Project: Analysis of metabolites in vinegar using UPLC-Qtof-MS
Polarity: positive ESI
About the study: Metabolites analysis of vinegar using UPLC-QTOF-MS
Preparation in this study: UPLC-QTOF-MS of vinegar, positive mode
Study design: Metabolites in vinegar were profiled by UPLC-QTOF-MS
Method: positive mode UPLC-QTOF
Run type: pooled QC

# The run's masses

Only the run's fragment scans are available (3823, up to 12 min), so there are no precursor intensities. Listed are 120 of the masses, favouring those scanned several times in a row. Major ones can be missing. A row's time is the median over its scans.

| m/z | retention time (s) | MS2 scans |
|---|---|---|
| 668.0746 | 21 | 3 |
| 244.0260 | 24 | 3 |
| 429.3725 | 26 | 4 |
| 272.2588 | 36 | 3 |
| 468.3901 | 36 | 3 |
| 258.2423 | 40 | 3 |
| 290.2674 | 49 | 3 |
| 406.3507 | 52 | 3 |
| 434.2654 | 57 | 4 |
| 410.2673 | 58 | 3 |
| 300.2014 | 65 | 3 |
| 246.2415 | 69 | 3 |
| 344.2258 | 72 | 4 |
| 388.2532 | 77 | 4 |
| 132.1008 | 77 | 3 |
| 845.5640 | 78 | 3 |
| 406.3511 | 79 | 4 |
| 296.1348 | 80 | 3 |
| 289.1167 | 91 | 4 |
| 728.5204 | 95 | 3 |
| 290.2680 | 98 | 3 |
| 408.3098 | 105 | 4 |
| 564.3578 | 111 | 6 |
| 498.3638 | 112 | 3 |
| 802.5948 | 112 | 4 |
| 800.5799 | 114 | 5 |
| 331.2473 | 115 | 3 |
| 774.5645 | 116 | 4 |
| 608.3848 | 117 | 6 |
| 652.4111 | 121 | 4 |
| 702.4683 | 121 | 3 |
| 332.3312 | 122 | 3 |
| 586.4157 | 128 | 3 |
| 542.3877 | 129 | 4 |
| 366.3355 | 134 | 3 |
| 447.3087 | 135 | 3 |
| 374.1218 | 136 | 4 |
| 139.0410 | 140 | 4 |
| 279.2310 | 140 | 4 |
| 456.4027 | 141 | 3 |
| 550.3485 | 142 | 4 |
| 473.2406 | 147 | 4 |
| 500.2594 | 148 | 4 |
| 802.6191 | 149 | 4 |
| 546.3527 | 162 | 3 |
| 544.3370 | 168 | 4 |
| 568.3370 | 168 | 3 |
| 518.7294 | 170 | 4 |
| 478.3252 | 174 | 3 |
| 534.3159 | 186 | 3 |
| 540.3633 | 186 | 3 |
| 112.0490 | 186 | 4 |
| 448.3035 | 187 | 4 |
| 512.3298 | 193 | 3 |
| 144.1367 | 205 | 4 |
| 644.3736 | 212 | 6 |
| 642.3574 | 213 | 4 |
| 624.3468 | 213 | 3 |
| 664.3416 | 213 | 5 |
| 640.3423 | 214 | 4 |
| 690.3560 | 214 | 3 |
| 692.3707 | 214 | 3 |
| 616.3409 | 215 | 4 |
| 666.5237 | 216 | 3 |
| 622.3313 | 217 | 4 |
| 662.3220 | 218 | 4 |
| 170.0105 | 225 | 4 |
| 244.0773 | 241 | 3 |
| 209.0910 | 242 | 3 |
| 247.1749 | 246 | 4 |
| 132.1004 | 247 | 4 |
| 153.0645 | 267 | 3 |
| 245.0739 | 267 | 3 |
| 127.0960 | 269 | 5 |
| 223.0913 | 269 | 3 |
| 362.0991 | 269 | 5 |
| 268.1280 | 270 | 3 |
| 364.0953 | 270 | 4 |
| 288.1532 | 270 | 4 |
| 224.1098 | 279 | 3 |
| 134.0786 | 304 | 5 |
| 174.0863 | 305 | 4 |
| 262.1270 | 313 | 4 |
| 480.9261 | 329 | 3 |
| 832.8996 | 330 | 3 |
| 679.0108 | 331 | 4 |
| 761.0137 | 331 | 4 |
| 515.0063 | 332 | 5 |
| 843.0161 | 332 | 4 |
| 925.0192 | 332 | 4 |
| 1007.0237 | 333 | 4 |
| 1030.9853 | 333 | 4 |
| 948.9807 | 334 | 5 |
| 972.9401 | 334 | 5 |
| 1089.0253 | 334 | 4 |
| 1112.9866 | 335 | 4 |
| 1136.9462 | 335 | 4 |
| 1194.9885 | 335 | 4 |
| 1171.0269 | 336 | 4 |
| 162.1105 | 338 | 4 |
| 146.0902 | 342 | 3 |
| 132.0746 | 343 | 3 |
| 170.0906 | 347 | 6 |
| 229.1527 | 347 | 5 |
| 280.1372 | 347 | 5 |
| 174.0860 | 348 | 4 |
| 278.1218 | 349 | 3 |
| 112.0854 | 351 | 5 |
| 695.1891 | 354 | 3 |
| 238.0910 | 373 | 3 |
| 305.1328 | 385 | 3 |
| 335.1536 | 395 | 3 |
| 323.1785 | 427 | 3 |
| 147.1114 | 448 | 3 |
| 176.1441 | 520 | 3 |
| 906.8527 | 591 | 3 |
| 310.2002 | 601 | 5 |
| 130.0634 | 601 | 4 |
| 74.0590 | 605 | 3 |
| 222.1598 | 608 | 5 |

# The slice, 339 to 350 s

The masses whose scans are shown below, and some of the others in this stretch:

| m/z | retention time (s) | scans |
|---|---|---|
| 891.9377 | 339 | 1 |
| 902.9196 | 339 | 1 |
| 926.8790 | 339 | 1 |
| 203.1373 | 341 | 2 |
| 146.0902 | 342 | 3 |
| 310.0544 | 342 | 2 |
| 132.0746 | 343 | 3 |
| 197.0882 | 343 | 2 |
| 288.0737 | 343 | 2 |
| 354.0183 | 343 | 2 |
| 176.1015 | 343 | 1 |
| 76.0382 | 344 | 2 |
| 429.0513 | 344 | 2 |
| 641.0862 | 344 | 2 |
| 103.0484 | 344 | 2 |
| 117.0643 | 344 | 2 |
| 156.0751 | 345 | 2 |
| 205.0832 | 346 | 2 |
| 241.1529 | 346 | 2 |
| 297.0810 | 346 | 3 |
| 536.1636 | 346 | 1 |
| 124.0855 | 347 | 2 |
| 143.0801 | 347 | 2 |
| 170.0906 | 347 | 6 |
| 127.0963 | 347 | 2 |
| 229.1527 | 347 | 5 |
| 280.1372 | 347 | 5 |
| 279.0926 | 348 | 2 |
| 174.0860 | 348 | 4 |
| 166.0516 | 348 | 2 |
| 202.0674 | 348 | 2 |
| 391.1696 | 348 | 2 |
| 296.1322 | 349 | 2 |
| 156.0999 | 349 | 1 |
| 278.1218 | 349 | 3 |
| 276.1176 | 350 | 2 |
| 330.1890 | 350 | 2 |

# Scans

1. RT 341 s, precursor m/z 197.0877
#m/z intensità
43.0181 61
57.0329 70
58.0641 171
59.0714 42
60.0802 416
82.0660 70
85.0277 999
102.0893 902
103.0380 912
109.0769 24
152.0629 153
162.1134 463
Low-mass fragments fit 103.0380 C4H7O3+, 82.0660 C5H8N+, 60.0802 C3H10N+, 58.0641 C3H8N+, 57.0329 C3H5O+, 43.0181 C2H3O+.

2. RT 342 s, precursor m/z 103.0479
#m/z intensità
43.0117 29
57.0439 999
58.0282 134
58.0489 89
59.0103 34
Low-mass fragments fit 58.0282 C2H4NO+, 57.0439 C2H5N2+.

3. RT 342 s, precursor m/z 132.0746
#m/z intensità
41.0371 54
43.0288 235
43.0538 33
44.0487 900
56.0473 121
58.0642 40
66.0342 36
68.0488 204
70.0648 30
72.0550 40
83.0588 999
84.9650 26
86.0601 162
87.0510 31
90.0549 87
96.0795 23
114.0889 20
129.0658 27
Tentative composition C4H10N3O2+. This spectrum alone may not be enough to confirm it.

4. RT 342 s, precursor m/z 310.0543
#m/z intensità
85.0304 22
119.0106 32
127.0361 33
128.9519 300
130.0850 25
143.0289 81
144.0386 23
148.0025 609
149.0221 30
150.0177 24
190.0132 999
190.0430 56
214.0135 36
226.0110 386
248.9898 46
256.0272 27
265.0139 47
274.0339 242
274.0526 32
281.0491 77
C8H17NNaO8S+; most likely C8H17NO8S as [M+Na]+. No structure assigned. Confidence 0.84.
Possible structures for C8H17NO8S [M+Na]+ (probability):
O=CC(NCCS(=O)(=O)O)C(O)C(O)C(O)CO (in silico): 18%
other: 82%
Peak formulas, by exact mass:
143.0289 = C4H8NaO4+
148.0025 = C2H7NNaO3S+
190.0132 = C4H9NNaO4S+

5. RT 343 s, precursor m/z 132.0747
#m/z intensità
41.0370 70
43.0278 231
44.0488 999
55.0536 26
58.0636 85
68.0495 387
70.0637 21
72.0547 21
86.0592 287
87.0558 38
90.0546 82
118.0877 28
Formula candidates: C4H10N3O2+, score 0.46. Low-mass fragments fit 90.0546 C3H8NO2+, 86.0592 C4H8NO+, 58.0636 C3H8N+, 44.0488 C2H6N+.

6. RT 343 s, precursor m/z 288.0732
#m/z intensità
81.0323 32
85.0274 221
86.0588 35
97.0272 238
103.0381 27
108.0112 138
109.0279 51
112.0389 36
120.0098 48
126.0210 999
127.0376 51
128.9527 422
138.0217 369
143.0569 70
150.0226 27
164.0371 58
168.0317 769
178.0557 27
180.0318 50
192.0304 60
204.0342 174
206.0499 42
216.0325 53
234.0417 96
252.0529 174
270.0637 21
Appears at about the same time as scan 4, and the two masses fit one molecule, C8H17NO8S, as [M+Na]+ there and [M+H]+ here. That would make the ion C8H18NO8S+.
Possible structures for C8H17NO8S [M+H]+ (probability):
O=C(CNCCS(=O)(=O)O)C(O)C(O)C(O)CO: 24%
O=CC(NCCS(=O)(=O)O)C(O)C(O)C(O)CO (in silico): 12%
other: 64%
Peak formulas, by exact mass:
85.0274 = C4H5O2+
97.0272 = C5H5O2+
108.0112 = C2H6NO2S+
109.0279 = C6H5O2+
120.0098 = C3H6NO2S+
126.0210 = C2H8NO3S+
127.0376 = C6H7O3+
138.0217 = C3H8NO3S+
164.0371 = C5H10NO3S+
168.0317 = C4H10NO4S+
180.0318 = C5H10NO4S+
192.0304 = C6H10NO4S+
216.0325 = C8H10NO4S+
234.0417 = C8H12NO5S+ (3 H2O lost)
252.0529 = C8H14NO6S+ (2 H2O lost)

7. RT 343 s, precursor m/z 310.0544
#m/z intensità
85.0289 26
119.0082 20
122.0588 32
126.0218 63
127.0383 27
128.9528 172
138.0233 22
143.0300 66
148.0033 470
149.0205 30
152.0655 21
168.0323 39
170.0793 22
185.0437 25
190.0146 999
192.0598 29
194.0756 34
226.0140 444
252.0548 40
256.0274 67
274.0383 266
C8H17NNaO8S+; most likely C8H17NO8S as [M+Na]+. No structure assigned. Confidence 0.85.
Possible structures for C8H17NO8S [M+Na]+ (probability):
O=CC(NCCS(=O)(=O)O)C(O)C(O)C(O)CO (in silico): 18%
other: 82%
Peak formulas, by exact mass:
126.0218 = C2H8NO3S+
143.0300 = C4H8NaO4+
148.0033 = C2H7NNaO3S+

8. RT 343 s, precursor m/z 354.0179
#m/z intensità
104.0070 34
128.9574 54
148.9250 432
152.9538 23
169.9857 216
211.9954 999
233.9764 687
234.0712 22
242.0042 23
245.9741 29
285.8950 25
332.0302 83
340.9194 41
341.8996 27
Likely inorganic or metal-containing ion. Confidence 0.80.

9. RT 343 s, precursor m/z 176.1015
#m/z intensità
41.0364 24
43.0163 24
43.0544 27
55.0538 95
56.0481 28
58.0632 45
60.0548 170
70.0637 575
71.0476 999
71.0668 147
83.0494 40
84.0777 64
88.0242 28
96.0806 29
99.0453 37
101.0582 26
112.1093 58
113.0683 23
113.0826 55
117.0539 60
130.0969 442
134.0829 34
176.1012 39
[M+H]+ of C6H13N3O3; best candidate, uncertain: 5-Guanidino-2-hydroxypentanoic acid, N=C(N)NCCCC(O)C(=O)O. Confidence 0.60.
Possible structures for C6H13N3O3 [M+H]+ (probability):
5-Guanidino-2-hydroxypentanoic acid, N=C(N)NCCCC(O)C(=O)O: 60%
other: 40%
Peak formulas, by exact mass:
55.0538 = C4H7+
58.0632 = C3H8N+
70.0637 = C4H8N+
71.0476 = C4H7O+
83.0494 = C5H7O+ (CH7N3O2 lost)
117.0539 = C5H9O3+ (CH5N3 lost)
130.0969 = C5H12N3O+ (CH2O2 lost)
176.1012 = C6H14N3O3+ (precursor)

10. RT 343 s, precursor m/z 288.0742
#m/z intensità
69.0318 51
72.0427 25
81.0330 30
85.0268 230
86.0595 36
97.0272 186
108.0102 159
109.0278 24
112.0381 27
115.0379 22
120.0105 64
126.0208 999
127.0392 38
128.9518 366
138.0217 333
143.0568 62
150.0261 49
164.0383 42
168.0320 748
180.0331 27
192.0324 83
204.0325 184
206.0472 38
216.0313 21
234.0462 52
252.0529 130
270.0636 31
Comes out with scan 4, and together they fit one molecule, C8H17NO8S, as [M+Na]+ there and [M+H]+ here. So this ion is probably C8H18NO8S+.
Possible structures for C8H17NO8S [M+H]+ (probability):
O=C(CNCCS(=O)(=O)O)C(O)C(O)C(O)CO: 24%
O=CC(NCCS(=O)(=O)O)C(O)C(O)C(O)CO (in silico): 12%
other: 64%
Peak formulas, by exact mass:
69.0318 = C4H5O+
85.0268 = C4H5O2+
97.0272 = C5H5O2+
108.0102 = C2H6NO2S+
120.0105 = C3H6NO2S+
126.0208 = C2H8NO3S+
138.0217 = C3H8NO3S+
164.0383 = C5H10NO3S+
168.0320 = C4H10NO4S+
192.0324 = C6H10NO4S+
204.0325 = C7H10NO4S+
252.0529 = C8H14NO6S+ (2 H2O lost)

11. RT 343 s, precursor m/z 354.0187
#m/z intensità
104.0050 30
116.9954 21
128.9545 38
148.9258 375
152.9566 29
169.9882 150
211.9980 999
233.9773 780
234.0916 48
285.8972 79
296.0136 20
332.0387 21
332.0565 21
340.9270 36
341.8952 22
Likely inorganic or metal-containing ion. Confidence 0.80.

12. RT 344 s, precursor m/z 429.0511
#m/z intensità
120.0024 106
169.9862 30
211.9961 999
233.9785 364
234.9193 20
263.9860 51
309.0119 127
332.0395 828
Formula candidates: C11H19N4O10P2+, score 0.17.

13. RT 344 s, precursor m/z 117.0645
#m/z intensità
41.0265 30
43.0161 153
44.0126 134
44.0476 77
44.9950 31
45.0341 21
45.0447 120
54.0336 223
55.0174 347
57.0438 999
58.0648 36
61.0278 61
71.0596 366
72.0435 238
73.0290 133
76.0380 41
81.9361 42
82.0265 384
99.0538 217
C4H9N2O2+; most likely C4H8N2O2 as [M+H]+. No structure assigned. Confidence 0.91. Class: Carboxylic acids and derivatives.
Possible structures for C4H8N2O2 [M+H]+ (probability):
3-(aminomethylideneamino)propanoic acid, NC=NCCC(=O)O: 41%
5,5-diaminooxolan-2-one, NC1(N)CCC(=O)O1: 4%
4,4-diaminobut-3-enoic acid, NC(N)=CCC(=O)O: 4%
4,6-dihydro-1H-pyrimidine-5,5-diol, OC1(O)CN=CNC1: 4%
other: 47%
Peak formulas, by exact mass:
43.0161 = C2H3O+ (C2H6N2O lost)
44.0126 = CH2NO+ (C3H7NO lost)
44.0476 = C2H6N+ (C2H3NO2 lost)
54.0336 = C3H4N+ (CH5NO2 lost)
55.0174 = C3H3O+ (CH6N2O lost)
57.0438 = C2H5N2+ (C2H4O2 lost)
61.0278 = C2H5O2+ (C2H4N2 lost)
71.0596 = C3H7N2+ (CH2O2 lost)
72.0435 = C3H6NO+ (CH3NO lost)
73.0290 = C3H5O2+ (CH4N2 lost)
76.0380 = C2H6NO2+ (C2H3N lost)
82.0265 = C4H4NO+ (H2O + NH3 lost)
99.0538 = C4H7N2O+ (H2O lost)

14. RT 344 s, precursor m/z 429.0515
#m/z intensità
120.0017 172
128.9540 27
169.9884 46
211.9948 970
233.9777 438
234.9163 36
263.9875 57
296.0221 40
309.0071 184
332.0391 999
Formula candidates: C11H19N4O10P2+, score 0.14.

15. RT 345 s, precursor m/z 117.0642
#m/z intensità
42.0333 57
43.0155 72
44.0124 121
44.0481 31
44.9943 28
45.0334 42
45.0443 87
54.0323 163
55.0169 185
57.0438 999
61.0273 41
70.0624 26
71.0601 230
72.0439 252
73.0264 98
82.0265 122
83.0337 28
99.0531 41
C4H9N2O2+; most likely C4H8N2O2 as [M+H]+. No structure assigned. Confidence 0.91.
Possible structures for C4H8N2O2 [M+H]+ (probability):
3-(aminomethylideneamino)propanoic acid, NC=NCCC(=O)O: 41%
5,5-diaminooxolan-2-one, NC1(N)CCC(=O)O1: 4%
4,4-diaminobut-3-enoic acid, NC(N)=CCC(=O)O: 4%
4,6-dihydro-1H-pyrimidine-5,5-diol, OC1(O)CN=CNC1: 4%
other: 47%
Peak formulas, by exact mass:
42.0333 = C2H4N+ (C2H5NO2 lost)
44.0124 = CH2NO+ (C3H7NO lost)
45.0334 = C2H5O+ (C2H4N2O lost)
54.0323 = C3H4N+ (CH5NO2 lost)
55.0169 = C3H3O+ (CH6N2O lost)
57.0438 = C2H5N2+ (C2H4O2 lost)
61.0273 = C2H5O2+ (C2H4N2 lost)
71.0601 = C3H7N2+ (CH2O2 lost)
72.0439 = C3H6NO+ (CH3NO lost)
73.0264 = C3H5O2+ (CH4N2 lost)
82.0265 = C4H4NO+ (H2O + NH3 lost)
99.0531 = C4H7N2O+ (H2O lost)

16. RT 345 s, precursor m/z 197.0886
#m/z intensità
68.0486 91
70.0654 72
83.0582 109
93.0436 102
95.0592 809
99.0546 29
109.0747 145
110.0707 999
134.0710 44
Formula candidates: C9H13N2O3+, score 0.40. Low-mass fragments fit 70.0654 C4H8N+.

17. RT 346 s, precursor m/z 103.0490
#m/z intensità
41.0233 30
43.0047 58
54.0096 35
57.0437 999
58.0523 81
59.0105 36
Formula candidates: C3H7N2O2+, score 0.85. Top candidate: [M+H]+ of C3H6N2O2. Precursor loses CH2O2 to 57.0437. Low-mass fragments fit 57.0437 C2H5N2+.

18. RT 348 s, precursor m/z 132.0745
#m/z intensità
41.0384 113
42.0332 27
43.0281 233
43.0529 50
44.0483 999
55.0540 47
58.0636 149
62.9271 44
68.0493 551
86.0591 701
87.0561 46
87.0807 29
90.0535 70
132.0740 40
Formula candidates: C4H10N3O2+, score 0.44. Low-mass fragments fit 90.0535 C3H8NO2+, 86.0591 C4H8NO+, 58.0636 C3H8N+, 44.0483 C2H6N+.

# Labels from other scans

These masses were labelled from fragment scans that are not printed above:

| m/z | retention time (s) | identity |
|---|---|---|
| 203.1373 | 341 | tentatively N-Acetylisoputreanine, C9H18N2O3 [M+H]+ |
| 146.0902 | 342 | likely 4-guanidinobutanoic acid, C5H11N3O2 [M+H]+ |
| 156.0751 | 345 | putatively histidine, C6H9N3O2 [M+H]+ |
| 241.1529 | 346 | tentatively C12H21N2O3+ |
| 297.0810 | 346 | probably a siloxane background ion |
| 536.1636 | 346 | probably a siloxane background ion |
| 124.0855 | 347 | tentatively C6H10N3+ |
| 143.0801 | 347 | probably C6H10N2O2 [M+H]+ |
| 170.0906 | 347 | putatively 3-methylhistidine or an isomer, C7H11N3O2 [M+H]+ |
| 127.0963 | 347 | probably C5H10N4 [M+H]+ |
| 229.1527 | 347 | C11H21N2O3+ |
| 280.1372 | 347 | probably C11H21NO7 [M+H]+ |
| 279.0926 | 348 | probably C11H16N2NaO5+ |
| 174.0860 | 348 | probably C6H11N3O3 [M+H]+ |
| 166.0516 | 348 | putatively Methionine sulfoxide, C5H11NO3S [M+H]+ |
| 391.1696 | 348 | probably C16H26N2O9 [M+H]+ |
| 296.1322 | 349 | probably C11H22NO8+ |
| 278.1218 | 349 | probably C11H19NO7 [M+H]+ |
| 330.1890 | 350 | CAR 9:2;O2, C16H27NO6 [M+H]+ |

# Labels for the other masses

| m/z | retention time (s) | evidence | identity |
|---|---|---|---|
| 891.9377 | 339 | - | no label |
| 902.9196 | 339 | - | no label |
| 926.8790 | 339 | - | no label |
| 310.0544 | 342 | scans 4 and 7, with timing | probably [M+Na]+ of the molecule that gives 288.0737 (C8H17NO8S) |
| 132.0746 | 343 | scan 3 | tentatively C4H10N3O2+ |
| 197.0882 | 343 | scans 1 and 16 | no label |
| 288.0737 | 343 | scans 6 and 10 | probably C8H17NO8S [M+H]+ |
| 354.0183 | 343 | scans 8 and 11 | probably an inorganic or metal-containing ion |
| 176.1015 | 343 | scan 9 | tentatively 5-Guanidino-2-hydroxypentanoic acid, C6H13N3O3 [M+H]+ |
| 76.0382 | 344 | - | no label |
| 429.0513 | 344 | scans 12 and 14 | no label |
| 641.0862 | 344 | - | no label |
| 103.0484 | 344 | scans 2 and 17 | no label |
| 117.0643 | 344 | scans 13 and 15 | probably C4H8N2O2 [M+H]+ |
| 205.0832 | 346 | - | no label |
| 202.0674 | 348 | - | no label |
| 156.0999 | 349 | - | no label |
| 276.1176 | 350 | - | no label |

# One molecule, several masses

- At 343 s, 2 masses probably come from one molecule, C8H17NO8S: 288.0737 [M+H]+ and 310.0544 [M+Na]+.